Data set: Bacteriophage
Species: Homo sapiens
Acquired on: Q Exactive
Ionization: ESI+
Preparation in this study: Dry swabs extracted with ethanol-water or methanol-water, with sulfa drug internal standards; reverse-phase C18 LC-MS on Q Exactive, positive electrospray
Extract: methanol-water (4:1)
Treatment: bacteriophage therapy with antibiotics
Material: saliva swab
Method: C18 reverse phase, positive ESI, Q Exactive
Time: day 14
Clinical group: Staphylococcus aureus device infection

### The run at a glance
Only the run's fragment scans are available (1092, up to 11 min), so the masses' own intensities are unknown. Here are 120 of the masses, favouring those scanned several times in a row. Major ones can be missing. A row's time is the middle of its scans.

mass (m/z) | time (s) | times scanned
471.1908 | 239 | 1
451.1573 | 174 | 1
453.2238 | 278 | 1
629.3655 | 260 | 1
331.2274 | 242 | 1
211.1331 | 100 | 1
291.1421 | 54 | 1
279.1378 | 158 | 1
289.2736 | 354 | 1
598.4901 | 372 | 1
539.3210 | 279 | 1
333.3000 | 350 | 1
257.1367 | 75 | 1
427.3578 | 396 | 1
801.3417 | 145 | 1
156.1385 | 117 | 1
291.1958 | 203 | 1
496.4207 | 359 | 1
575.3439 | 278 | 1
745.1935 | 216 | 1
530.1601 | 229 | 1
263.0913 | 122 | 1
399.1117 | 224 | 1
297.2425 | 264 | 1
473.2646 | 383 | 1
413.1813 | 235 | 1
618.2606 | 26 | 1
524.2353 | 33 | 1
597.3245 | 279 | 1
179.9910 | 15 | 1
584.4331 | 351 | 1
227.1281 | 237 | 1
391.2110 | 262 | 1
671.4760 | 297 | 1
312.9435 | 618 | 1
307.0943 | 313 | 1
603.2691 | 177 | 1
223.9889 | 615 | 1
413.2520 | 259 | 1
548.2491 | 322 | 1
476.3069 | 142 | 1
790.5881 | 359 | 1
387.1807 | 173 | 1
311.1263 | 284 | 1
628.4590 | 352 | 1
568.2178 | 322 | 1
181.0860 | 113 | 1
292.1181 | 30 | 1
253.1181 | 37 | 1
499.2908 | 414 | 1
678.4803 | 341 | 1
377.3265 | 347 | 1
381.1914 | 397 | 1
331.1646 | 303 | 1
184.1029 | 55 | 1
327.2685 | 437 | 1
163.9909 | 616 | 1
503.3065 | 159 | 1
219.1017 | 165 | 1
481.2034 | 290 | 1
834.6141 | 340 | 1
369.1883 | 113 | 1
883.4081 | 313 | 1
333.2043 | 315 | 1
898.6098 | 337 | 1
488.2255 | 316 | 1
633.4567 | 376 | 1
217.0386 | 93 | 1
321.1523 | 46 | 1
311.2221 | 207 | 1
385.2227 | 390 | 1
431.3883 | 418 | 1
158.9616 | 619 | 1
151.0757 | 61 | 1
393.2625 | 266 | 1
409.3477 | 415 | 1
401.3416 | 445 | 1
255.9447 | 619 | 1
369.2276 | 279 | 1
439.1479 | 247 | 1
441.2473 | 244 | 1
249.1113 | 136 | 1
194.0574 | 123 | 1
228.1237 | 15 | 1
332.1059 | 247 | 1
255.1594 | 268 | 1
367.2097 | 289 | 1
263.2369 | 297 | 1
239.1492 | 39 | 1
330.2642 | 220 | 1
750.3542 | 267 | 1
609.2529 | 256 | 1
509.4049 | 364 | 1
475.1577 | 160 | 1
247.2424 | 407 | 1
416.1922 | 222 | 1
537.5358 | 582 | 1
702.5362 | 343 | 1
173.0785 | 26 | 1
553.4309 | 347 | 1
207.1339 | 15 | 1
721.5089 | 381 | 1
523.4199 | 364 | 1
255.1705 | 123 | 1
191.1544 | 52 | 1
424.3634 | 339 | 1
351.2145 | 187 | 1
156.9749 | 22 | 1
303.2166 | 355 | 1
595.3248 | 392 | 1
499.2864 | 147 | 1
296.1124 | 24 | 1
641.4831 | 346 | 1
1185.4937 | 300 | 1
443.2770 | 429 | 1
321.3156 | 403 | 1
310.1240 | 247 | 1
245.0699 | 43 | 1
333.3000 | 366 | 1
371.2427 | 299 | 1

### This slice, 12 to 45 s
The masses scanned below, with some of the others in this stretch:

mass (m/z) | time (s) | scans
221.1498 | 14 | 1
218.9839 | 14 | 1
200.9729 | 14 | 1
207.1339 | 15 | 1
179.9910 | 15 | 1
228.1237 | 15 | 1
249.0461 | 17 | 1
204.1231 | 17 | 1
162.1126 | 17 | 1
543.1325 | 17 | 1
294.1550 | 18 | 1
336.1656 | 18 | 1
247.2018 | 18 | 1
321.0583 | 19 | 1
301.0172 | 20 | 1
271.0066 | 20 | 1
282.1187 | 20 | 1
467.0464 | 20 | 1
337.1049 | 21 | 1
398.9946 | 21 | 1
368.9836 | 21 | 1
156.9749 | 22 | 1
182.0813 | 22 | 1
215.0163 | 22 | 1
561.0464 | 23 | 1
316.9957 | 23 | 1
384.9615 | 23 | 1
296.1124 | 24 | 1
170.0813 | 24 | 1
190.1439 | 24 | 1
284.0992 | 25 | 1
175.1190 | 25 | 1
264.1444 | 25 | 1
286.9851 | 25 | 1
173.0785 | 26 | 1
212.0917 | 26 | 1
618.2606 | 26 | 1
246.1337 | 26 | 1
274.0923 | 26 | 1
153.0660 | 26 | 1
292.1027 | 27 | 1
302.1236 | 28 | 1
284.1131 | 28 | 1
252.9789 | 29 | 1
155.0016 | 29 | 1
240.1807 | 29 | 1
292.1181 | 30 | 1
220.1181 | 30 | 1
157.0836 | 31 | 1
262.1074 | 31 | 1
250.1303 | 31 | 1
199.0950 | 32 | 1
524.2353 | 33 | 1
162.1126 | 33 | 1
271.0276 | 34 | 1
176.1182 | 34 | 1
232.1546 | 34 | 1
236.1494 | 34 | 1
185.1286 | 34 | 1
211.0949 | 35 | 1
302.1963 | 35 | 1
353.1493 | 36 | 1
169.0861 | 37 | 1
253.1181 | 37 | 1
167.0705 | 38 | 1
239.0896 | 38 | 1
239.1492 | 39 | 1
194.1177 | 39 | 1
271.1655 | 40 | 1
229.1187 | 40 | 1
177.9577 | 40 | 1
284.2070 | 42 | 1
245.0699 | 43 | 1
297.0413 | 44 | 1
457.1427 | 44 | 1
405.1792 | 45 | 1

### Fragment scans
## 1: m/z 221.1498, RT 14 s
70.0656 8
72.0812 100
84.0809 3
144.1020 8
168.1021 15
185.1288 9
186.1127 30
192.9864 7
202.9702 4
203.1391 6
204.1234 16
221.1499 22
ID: Ion C9H21N2O4+, likely [M+H]+ of C9H20N2O4; structure open. Estimated probability 0.99.
Peaks:
221.1499 C9H21N2O4+ (precursor)
204.1234 C9H18NO4+ (loss of NH3)
203.1391 C9H19N2O3+ (loss of H2O)
186.1127 C9H16NO3+ (loss of H2O + NH3)
185.1288 C9H17N2O2+ (loss of 2 H2O)
168.1021 C9H14NO2+ (loss of 2 H2O + NH3)
144.1020 C7H14NO2+ (loss of C2H7NO2)
72.0812 C4H10N+ (loss of C5H11NO4)
70.0656 C4H8N+ (loss of C5H13NO4)
Candidates for C9H20N2O4 [M+H]+, with the chance of each:
18% NCCCCNCC(=O)C(O)C(O)CO (in silico)
7% 2-(4-aminobutylamino)oxane-3,4,5-triol, NCCCCNC1OCC(O)C(O)C1O
75% something else

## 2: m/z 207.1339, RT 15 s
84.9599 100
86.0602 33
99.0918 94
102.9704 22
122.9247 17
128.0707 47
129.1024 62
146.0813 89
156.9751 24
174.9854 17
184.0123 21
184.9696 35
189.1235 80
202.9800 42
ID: Tentative composition C8H19N2O4+. Estimated probability 0.55.
Peaks:
189.1235 C8H17N2O3+ (loss of H2O)
146.0813 C6H12NO3+ (loss of C2H7NO)
129.1024 C6H13N2O+ (loss of C2H6O3)
128.0707 C6H10NO2+
99.0918 C5H11N2+ (loss of C3H8O4)
86.0602 C4H8NO+ (loss of C4H11NO3)

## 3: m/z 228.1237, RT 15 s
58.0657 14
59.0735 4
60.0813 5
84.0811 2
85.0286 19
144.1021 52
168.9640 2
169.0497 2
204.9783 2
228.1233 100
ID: Formula candidates: C11H18NO4+ 0.55. Under C11H18NO4+: assigned product ions: 169.0497 C8H9O4+, 144.1021 C7H14NO2+, 85.0286 C4H5O2+, 84.0811 C5H10N+, 60.0813 C3H10N+, 58.0657 C3H8N+.

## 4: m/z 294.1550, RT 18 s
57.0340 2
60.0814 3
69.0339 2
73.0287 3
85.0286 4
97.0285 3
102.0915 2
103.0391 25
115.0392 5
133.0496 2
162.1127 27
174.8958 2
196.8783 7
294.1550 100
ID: Composition C12H24NO7+; not identified further. Estimated probability 0.99.
Peaks:
294.1550 C12H24NO7+ (precursor)
162.1127 C7H16NO3+ (loss of C5H8O4)
133.0496 C5H9O4+ (loss of C7H15NO3)
115.0392 C5H7O3+ (loss of C7H17NO4)
103.0391 C4H7O3+ (loss of C8H17NO4)
102.0915 C5H12NO+ (loss of C7H12O6)
97.0285 C5H5O2+
85.0286 C4H5O2+
73.0287 C3H5O2+
69.0339 C4H5O+
60.0814 C3H10N+
57.0340 C3H5O+

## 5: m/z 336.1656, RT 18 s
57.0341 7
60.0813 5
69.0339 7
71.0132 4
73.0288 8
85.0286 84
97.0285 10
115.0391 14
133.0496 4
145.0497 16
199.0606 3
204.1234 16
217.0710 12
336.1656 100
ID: Ion C14H26NO8+, likely [M+H]+ of C14H25NO8; structure open. Estimated probability 0.71.
Peaks:
336.1656 C14H26NO8+ (precursor)
217.0710 C9H13O6+ (loss of C5H13NO2)
204.1234 C9H18NO4+ (loss of C5H8O4)
145.0497 C6H9O4+ (loss of C8H17NO4)
133.0496 C5H9O4+
115.0391 C5H7O3+
97.0285 C5H5O2+
85.0286 C4H5O2+
73.0288 C3H5O2+
71.0132 C3H3O2+
69.0339 C4H5O+
60.0813 C3H10N+
57.0341 C3H5O+

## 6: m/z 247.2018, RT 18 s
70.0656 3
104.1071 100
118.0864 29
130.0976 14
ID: Formula candidates: C12H27N2O3+ 0.81. The first would be C12H26N2O3 as [M+H]+. Under C12H27N2O3+: fragments: 118.0864 C5H12NO2+, 104.1071 C5H14NO+.

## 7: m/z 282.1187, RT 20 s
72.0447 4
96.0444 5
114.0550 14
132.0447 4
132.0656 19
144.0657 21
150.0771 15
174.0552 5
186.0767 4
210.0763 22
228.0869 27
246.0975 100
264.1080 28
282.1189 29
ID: Ion C10H20NO8+, likely [M+H]+ of C10H19NO8; structure open. Estimated probability 0.97.
Peaks:
282.1189 C10H20NO8+ (precursor)
264.1080 C10H18NO7+ (loss of H2O)
246.0975 C10H16NO6+ (loss of 2 H2O)
228.0869 C10H14NO5+ (loss of 3 H2O)
210.0763 C10H12NO4+
186.0767 C8H12NO4+
150.0771 C5H12NO4+ (loss of C5H8O4)
144.0657 C6H10NO3+ (loss of C4H10O5)
132.0656 C5H10NO3+ (loss of C5H10O5)
114.0550 C5H8NO2+ (loss of C5H12O6)
96.0444 C5H6NO+

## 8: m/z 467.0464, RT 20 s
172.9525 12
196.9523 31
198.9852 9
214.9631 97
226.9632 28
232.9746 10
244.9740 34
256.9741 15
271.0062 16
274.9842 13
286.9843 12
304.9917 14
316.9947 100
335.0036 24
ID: Likely inorganic or metal-containing ion. Estimated probability 0.65.

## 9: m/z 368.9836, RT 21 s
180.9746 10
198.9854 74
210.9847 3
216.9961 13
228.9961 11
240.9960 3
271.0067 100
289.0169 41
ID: Mass differences fit HPO3 to 289.0169, H3PO4 to 271.0067. Formula candidates: C8H11NaO13P+ 0.33.

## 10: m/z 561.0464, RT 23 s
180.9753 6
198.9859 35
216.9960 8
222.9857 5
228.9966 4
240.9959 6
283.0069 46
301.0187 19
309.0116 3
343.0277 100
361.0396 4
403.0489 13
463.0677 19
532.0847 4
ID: No annotation.

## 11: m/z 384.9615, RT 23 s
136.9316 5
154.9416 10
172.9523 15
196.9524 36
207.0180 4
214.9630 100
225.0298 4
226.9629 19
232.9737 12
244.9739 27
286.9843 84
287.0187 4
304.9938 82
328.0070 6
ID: Likely inorganic or metal-containing ion. Estimated probability 0.80.

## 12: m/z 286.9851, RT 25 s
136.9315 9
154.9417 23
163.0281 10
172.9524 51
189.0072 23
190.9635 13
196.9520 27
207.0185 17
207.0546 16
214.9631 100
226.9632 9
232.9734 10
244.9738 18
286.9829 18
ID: Mass differences fit C2H2O to 244.9738, HPO3 to 207.0185, H3PO4 to 189.0072, C5H8O4 to 154.9417.

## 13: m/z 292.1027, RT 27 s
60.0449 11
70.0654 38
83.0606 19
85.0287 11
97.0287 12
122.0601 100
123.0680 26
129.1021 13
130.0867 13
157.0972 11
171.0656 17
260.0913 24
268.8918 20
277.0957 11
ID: Ion C11H18NO8+, likely [M+H]+ of C11H17NO8; structure open. Estimated probability 0.75.
Peaks:
171.0656 C8H11O4+ (loss of C3H7NO4)
130.0867 C6H12NO2+ (loss of C5H6O6)
123.0680 C7H9NO+•
122.0601 C7H8NO+ (loss of C4H10O7)
97.0287 C5H5O2+ (loss of C6H13NO6)
85.0287 C4H5O2+
70.0654 C4H8N+
60.0449 C2H6NO+
Candidates, with the chance of each:
11% 5-N-Acetyl-2-deoxy-2,3-didehydro-neuraminic acid, CC(=O)NC1C(O)C=C(C(=O)O)OC1C(O)C(O)CO as [M+H]+
4% CC(=O)NC1C=C(C(=O)O)OC(C(O)C(O)CO)C1O as [M+H]+
3% N-acetylneuraminate, CC(=O)NC1C(O)CC(O)(C(=O)O)OC1C(O)C(O)CO as [M+H-H2O]+
82% something else

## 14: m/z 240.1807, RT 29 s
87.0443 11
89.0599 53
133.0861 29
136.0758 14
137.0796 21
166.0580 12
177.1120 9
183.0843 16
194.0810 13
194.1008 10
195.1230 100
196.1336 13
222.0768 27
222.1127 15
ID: Tentative composition C10H26NO5+. Estimated probability 0.53.
Peaks:
195.1230 C8H19O5+ (loss of C2H7N)
177.1120 C8H17O4+
89.0599 C4H9O2+
87.0443 C4H7O2+

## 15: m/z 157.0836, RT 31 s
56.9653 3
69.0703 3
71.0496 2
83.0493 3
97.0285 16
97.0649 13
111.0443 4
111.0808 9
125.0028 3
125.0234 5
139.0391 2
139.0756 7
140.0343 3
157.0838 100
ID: Tentative composition C6H14NaO3+. The call may need more than this one scan.

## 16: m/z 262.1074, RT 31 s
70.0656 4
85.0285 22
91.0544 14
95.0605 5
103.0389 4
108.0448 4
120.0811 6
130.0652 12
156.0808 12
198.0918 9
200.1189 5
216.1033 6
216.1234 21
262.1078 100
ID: Tentative composition C14H16NO4+. Estimated probability 0.70.
Peaks:
262.1078 C14H16NO4+ (precursor)
198.0918 C13H12NO+ (loss of CH2O2 + H2O)
156.0808 C11H10N+ (loss of C3H6O4)
130.0652 C9H8N+ (loss of C5H8O4)
120.0811 C8H10N+ (loss of C6H6O4)
108.0448 C6H6NO+ (loss of C8H10O3)
103.0389 C4H7O3+ (loss of C10H9NO)
91.0544 C7H7+ (loss of C7H9NO4)
85.0285 C4H5O2+ (loss of C10H11NO2)
70.0656 C4H8N+ (loss of C10H8O4)
Candidates for C14H15NO4 [M+H]+, with the chance of each:
22% 2-(1H-indol-3-ylmethyl)pentanedioic acid, O=C(O)CCC(Cc1c[nH]c2ccccc12)C(=O)O
4% 2-[[(E)-3-phenylprop-2-enylidene]amino]pentanedioic acid, O=C(O)CCC(N=CC=Cc1ccccc1)C(=O)O
74% something else

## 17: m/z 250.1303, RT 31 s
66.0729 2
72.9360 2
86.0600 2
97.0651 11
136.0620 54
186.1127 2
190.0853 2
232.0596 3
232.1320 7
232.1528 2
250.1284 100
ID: Formula candidates: C11H16N5O2+ 0.64. Under C11H16N5O2+: assigned ions: 136.0620 C5H6N5+, 97.0651 C6H9O+, 86.0600 C4H8NO+.

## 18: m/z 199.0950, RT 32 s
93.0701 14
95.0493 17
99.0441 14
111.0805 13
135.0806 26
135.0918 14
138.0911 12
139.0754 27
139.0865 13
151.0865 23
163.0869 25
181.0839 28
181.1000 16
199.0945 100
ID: Mass differences fit H2O to 181.0839. Small ions: 151.0865 C8H11N2O+, 139.0865 C7H11N2O+, 138.0911 C8H12NO+, 135.0918 C8H11N2+, 135.0806 C9H11O+, 111.0805 C7H11O+, 99.0441 C5H7O2+, 95.0493 C6H7O+, 93.0701 C7H9+.

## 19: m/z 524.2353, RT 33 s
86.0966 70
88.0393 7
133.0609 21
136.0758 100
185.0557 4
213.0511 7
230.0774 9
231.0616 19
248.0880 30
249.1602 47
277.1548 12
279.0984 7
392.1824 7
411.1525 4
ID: Ion C23H34N5O9+, likely [M+H]+ of C23H33N5O9; structure open. Estimated probability 0.98.
Peaks:
411.1525 C17H23N4O8+ (loss of C6H11NO)
392.1824 C19H26N3O6+ (loss of C4H8N2O3)
279.0984 C13H15N2O5+
277.1548 C15H21N2O3+
249.1602 C14H21N2O2+
248.0880 C8H14N3O6+
231.0616 C8H11N2O6+
230.0774 C8H12N3O5+
213.0511 C8H9N2O5+
185.0557 C7H9N2O4+
136.0758 C8H10NO+
133.0609 C4H9N2O3+
88.0393 C3H6NO2+
86.0966 C5H12N+

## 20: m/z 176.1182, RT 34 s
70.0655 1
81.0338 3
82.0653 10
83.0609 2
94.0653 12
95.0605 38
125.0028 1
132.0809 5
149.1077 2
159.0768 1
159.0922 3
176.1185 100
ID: Composition C10H14N3+; not identified further. Estimated probability 1.00.
Peaks:
176.1185 C10H14N3+ (precursor)
159.0922 C10H11N2+ (loss of NH3)
149.1077 C9H13N2+ (loss of HCN)
132.0809 C9H10N+ (loss of CH4N2)
95.0605 C5H7N2+ (loss of C5H7N)
94.0653 C6H8N+ (loss of C4H6N2)
83.0609 C4H7N2+ (loss of C6H7N)
82.0653 C5H8N+ (loss of C5H6N2)

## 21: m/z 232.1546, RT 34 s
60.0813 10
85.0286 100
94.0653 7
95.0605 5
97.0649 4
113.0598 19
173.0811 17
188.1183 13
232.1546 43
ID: Composition C11H22NO4+; not identified further. Estimated probability 1.00.
Peaks:
232.1546 C11H22NO4+ (precursor)
173.0811 C8H13O4+ (loss of C3H9N)
113.0598 C6H9O2+ (loss of C5H13NO2)
97.0649 C6H9O+ (loss of C5H13NO3)
94.0653 C6H8N+
85.0286 C4H5O2+ (loss of C7H17NO2)
60.0813 C3H10N+ (loss of C8H12O4)

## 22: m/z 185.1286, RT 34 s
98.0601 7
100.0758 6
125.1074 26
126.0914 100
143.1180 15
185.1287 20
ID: Composition C9H17N2O2+; not identified further. Estimated probability 1.00.
Peaks:
185.1287 C9H17N2O2+ (precursor)
143.1180 C7H15N2O+ (loss of C2H2O)
126.0914 C7H12NO+ (loss of C2H5NO)
125.1074 C7H13N2+ (loss of C2H4O2)
100.0758 C5H10NO+ (loss of C4H7NO)
98.0601 C5H8NO+ (loss of C4H9NO)

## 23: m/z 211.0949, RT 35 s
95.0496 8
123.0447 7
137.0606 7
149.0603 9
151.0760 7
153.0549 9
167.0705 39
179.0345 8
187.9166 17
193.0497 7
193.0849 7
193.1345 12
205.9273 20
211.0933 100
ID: Mass differences fit H2O to 193.0849. Small ions: 167.0705 C9H11O3+, 153.0549 C8H9O3+.

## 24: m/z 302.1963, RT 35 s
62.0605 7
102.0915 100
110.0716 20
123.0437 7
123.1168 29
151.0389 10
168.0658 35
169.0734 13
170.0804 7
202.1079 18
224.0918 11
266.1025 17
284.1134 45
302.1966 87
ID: Tentatively CC1(C)CC(OC(=O)CCC(=O)O)CC(C)(C)N1CCO (C15H27NO5, [M+H]+). A better scan would help confirm this. Estimated probability 0.59.
Peaks:
302.1966 C15H28NO5+ (precursor)
202.1079 C9H16NO4+ (loss of C6H12O)
170.0804 C8H12NO3+ (loss of C7H16O2)
169.0734 C8H11NO3+•
151.0389 C8H7O3+
123.1168 C9H15+ (loss of C6H13NO5)
123.0437 C7H7O2+
102.0915 C5H12NO+
62.0605 C2H8NO+
Candidates for C15H27NO5 [M+H]+, with the chance of each:
59% CC1(C)CC(OC(=O)CCC(=O)O)CC(C)(C)N1CCO
4% CC1(C)CC(O)CC(C)(C)N1CCOC(=O)CCC(=O)O
3% CCON1C(C)(C)CC(OC(=O)CCC(=O)O)CC1(C)C
3% CC(O)N1C(C)(C)CC(OC(=O)CCC(=O)O)CC1(C)C
31% something else

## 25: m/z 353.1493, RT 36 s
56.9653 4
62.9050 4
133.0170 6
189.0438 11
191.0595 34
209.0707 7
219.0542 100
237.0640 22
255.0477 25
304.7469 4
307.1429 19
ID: Mass differences fit CH2O2 to 307.1429. Formula candidates: C12H25N4O6S+ 0.19; C16H27NaO5P+ 0.08.

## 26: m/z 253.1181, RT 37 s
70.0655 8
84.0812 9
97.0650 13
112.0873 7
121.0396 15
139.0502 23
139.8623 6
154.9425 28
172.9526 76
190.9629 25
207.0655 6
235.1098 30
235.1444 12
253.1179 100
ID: Composition C12H17N2O4+; not identified further. A better scan would help confirm this.

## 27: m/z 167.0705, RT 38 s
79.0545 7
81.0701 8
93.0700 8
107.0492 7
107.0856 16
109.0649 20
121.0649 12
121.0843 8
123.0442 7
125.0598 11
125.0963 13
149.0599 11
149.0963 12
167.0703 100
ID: Ion C9H11O3+, likely [M+H]+ of C9H10O3; structure open. Estimated probability 0.80.
Peaks:
167.0703 C9H11O3+ (precursor)
149.0599 C9H9O2+ (loss of H2O)
125.0598 C7H9O2+ (loss of C2H2O)
123.0442 C7H7O2+ (loss of C2H4O)
121.0649 C8H9O+ (loss of CH2O2)
109.0649 C7H9O+ (loss of C2H2O2)
107.0492 C7H7O+ (loss of C2H4O2)
93.0700 C7H9+ (loss of C2H2O3)
81.0701 C6H9+ (loss of C3H2O3)
79.0545 C6H7+ (loss of C3H4O3)

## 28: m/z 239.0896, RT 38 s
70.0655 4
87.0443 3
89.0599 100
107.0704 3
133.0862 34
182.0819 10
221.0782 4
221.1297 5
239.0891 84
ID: Small ions: 133.0862 C6H13O3+, 89.0599 C4H9O2+. Formula candidates: C10H16NaO5+ 0.20.

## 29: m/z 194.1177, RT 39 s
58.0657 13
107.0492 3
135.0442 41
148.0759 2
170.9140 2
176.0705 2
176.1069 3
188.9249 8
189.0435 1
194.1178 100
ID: Tentatively (4-carboxyphenyl)methyl-trimethylazanium, C[N+](C)(C)Cc1ccc(C(=O)O)cc1 or a related isomer (C11H16NO2, [M]+). Estimated probability 0.52.
Peaks:
194.1178 C11H16NO2+ (precursor)
176.1069 C11H14NO+ (loss of H2O)
148.0759 C9H10NO+ (loss of C2H6O)
135.0442 C8H7O2+ (loss of C3H9N)
107.0492 C7H7O+ (loss of C4H9NO)
58.0657 C3H8N+ (loss of C8H8O2)
Candidates for C11H16NO2 [M]+, with the chance of each:
49% (4-carboxyphenyl)methyl-trimethylazanium, C[N+](C)(C)Cc1ccc(C(=O)O)cc1
6% (3-carboxyphenyl)methyl-trimethylazanium, C[N+](C)(C)Cc1cccc(C(=O)O)c1
45% something else

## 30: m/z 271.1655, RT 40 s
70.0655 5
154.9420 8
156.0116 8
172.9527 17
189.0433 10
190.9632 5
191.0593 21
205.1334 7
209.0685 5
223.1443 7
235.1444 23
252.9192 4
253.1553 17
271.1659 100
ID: Tentative composition C13H23N2O4+.

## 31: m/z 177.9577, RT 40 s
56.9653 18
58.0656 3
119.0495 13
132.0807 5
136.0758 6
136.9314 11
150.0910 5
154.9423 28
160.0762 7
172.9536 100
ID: Likely inorganic or metal-containing ion. Estimated probability 0.80.

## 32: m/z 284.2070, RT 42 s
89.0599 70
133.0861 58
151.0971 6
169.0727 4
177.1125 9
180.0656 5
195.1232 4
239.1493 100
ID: Tentatively 3,6,9,12,15-Pentaoxaheptadecan-1-ol, CCOCCOCCOCCOCCOCCO (C12H26O6, [M+NH4]+). Estimated probability 0.55.
Peaks:
239.1493 C10H23O6+ (loss of C2H7N)
151.0971 C6H15O4+ (loss of C6H15NO2)
133.0861 C6H13O3+
89.0599 C4H9O2+
Candidates for C12H26O6 [M+NH4]+, with the chance of each:
55% 3,6,9,12,15-Pentaoxaheptadecan-1-ol, CCOCCOCCOCCOCCOCCO
45% something else

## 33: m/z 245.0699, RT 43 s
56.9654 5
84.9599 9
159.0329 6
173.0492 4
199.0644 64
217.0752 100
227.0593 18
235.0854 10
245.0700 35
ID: Likely metal adduct ion. Estimated probability 0.85.

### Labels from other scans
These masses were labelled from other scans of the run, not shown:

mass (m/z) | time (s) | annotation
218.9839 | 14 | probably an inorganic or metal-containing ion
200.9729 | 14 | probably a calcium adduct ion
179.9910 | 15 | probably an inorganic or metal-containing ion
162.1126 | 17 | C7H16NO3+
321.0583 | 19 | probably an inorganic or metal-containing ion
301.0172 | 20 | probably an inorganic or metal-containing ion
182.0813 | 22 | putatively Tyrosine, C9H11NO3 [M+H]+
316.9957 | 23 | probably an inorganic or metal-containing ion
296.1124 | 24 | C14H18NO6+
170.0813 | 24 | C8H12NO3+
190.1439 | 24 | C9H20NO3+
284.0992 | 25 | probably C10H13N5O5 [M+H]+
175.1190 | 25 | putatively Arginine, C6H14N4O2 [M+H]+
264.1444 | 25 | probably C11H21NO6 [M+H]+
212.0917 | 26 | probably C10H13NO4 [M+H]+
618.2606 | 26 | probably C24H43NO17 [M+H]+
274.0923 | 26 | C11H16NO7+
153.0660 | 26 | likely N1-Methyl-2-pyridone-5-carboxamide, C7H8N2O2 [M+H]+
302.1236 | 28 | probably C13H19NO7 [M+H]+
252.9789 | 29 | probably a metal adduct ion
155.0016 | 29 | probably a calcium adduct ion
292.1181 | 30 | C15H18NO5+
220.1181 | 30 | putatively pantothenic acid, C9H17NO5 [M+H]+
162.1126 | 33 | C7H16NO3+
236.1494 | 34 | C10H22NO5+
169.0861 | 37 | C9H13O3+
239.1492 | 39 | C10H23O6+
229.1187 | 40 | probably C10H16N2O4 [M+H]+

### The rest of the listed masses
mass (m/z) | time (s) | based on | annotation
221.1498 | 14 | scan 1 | probably C9H20N2O4 [M+H]+
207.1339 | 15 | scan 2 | tentatively C8H19N2O4+
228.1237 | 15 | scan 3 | unassigned
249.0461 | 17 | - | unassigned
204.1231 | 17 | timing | probably [M+H-NH3]+ of the molecule that gives 221.1498 (C9H20N2O4)
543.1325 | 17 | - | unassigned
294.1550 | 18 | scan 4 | C12H24NO7+
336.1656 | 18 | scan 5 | probably C14H25NO8 [M+H]+
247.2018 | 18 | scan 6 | unassigned
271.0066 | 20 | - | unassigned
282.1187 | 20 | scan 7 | probably C10H19NO8 [M+H]+
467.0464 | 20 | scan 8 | probably an inorganic or metal-containing ion
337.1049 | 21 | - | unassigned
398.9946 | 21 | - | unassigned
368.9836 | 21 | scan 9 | unassigned
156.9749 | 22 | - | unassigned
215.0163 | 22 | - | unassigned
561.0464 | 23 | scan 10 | unassigned
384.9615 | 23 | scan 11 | probably an inorganic or metal-containing ion
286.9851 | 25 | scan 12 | unassigned
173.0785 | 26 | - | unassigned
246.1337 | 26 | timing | probably [M+H-H2O]+ of the molecule that gives 264.1444 (C11H21NO6)
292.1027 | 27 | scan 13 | probably C11H17NO8 [M+H]+
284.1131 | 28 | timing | probably [M+H-H2O]+ of the molecule that gives 302.1236 (C13H19NO7)
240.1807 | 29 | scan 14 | tentatively C10H26NO5+
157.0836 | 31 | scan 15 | tentatively C6H14NaO3+
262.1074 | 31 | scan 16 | tentatively C14H16NO4+
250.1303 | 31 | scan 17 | unassigned
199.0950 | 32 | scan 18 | unassigned
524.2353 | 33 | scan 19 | probably C23H33N5O9 [M+H]+
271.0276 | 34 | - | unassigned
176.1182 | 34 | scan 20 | C10H14N3+
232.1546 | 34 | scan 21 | C11H22NO4+
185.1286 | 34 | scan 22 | C9H17N2O2+
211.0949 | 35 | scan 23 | unassigned
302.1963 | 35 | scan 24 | tentatively CC1(C)CC(OC(=O)CCC(=O)O)CC(C)(C)N1CCO, C15H27NO5 [M+H]+, usually a lab contaminant
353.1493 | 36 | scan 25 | unassigned
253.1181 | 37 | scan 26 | probably C12H17N2O4+
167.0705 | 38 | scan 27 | probably C9H10O3 [M+H]+
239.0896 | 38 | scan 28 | unassigned
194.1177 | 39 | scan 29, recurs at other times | tentatively (4-carboxyphenyl)methyl-trimethylazanium or an isomer, C11H16NO2 [M]+, usually a lab contaminant (perhaps background, or a peak's tail)
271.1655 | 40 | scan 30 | tentatively C13H23N2O4+
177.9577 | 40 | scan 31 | probably an inorganic or metal-containing ion
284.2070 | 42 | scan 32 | tentatively 3,6,9,12,15-Pentaoxaheptadecan-1-ol, C12H26O6 [M+NH4]+, usually a lab contaminant
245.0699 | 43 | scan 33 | probably a metal adduct ion
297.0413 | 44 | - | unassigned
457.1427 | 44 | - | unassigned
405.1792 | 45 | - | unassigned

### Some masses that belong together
- At 14 s, 2 masses probably come from one molecule, C9H20N2O4: 221.1498 [M+H]+ and 204.1231 [M+H-NH3]+.
- At 25 s, 2 masses probably come from one molecule, C11H21NO6: 264.1444 [M+H]+ and 246.1337 [M+H-H2O]+.
- At 28 s, 2 masses probably come from one molecule, C13H19NO7: 302.1236 [M+H]+ and 284.1131 [M+H-H2O]+.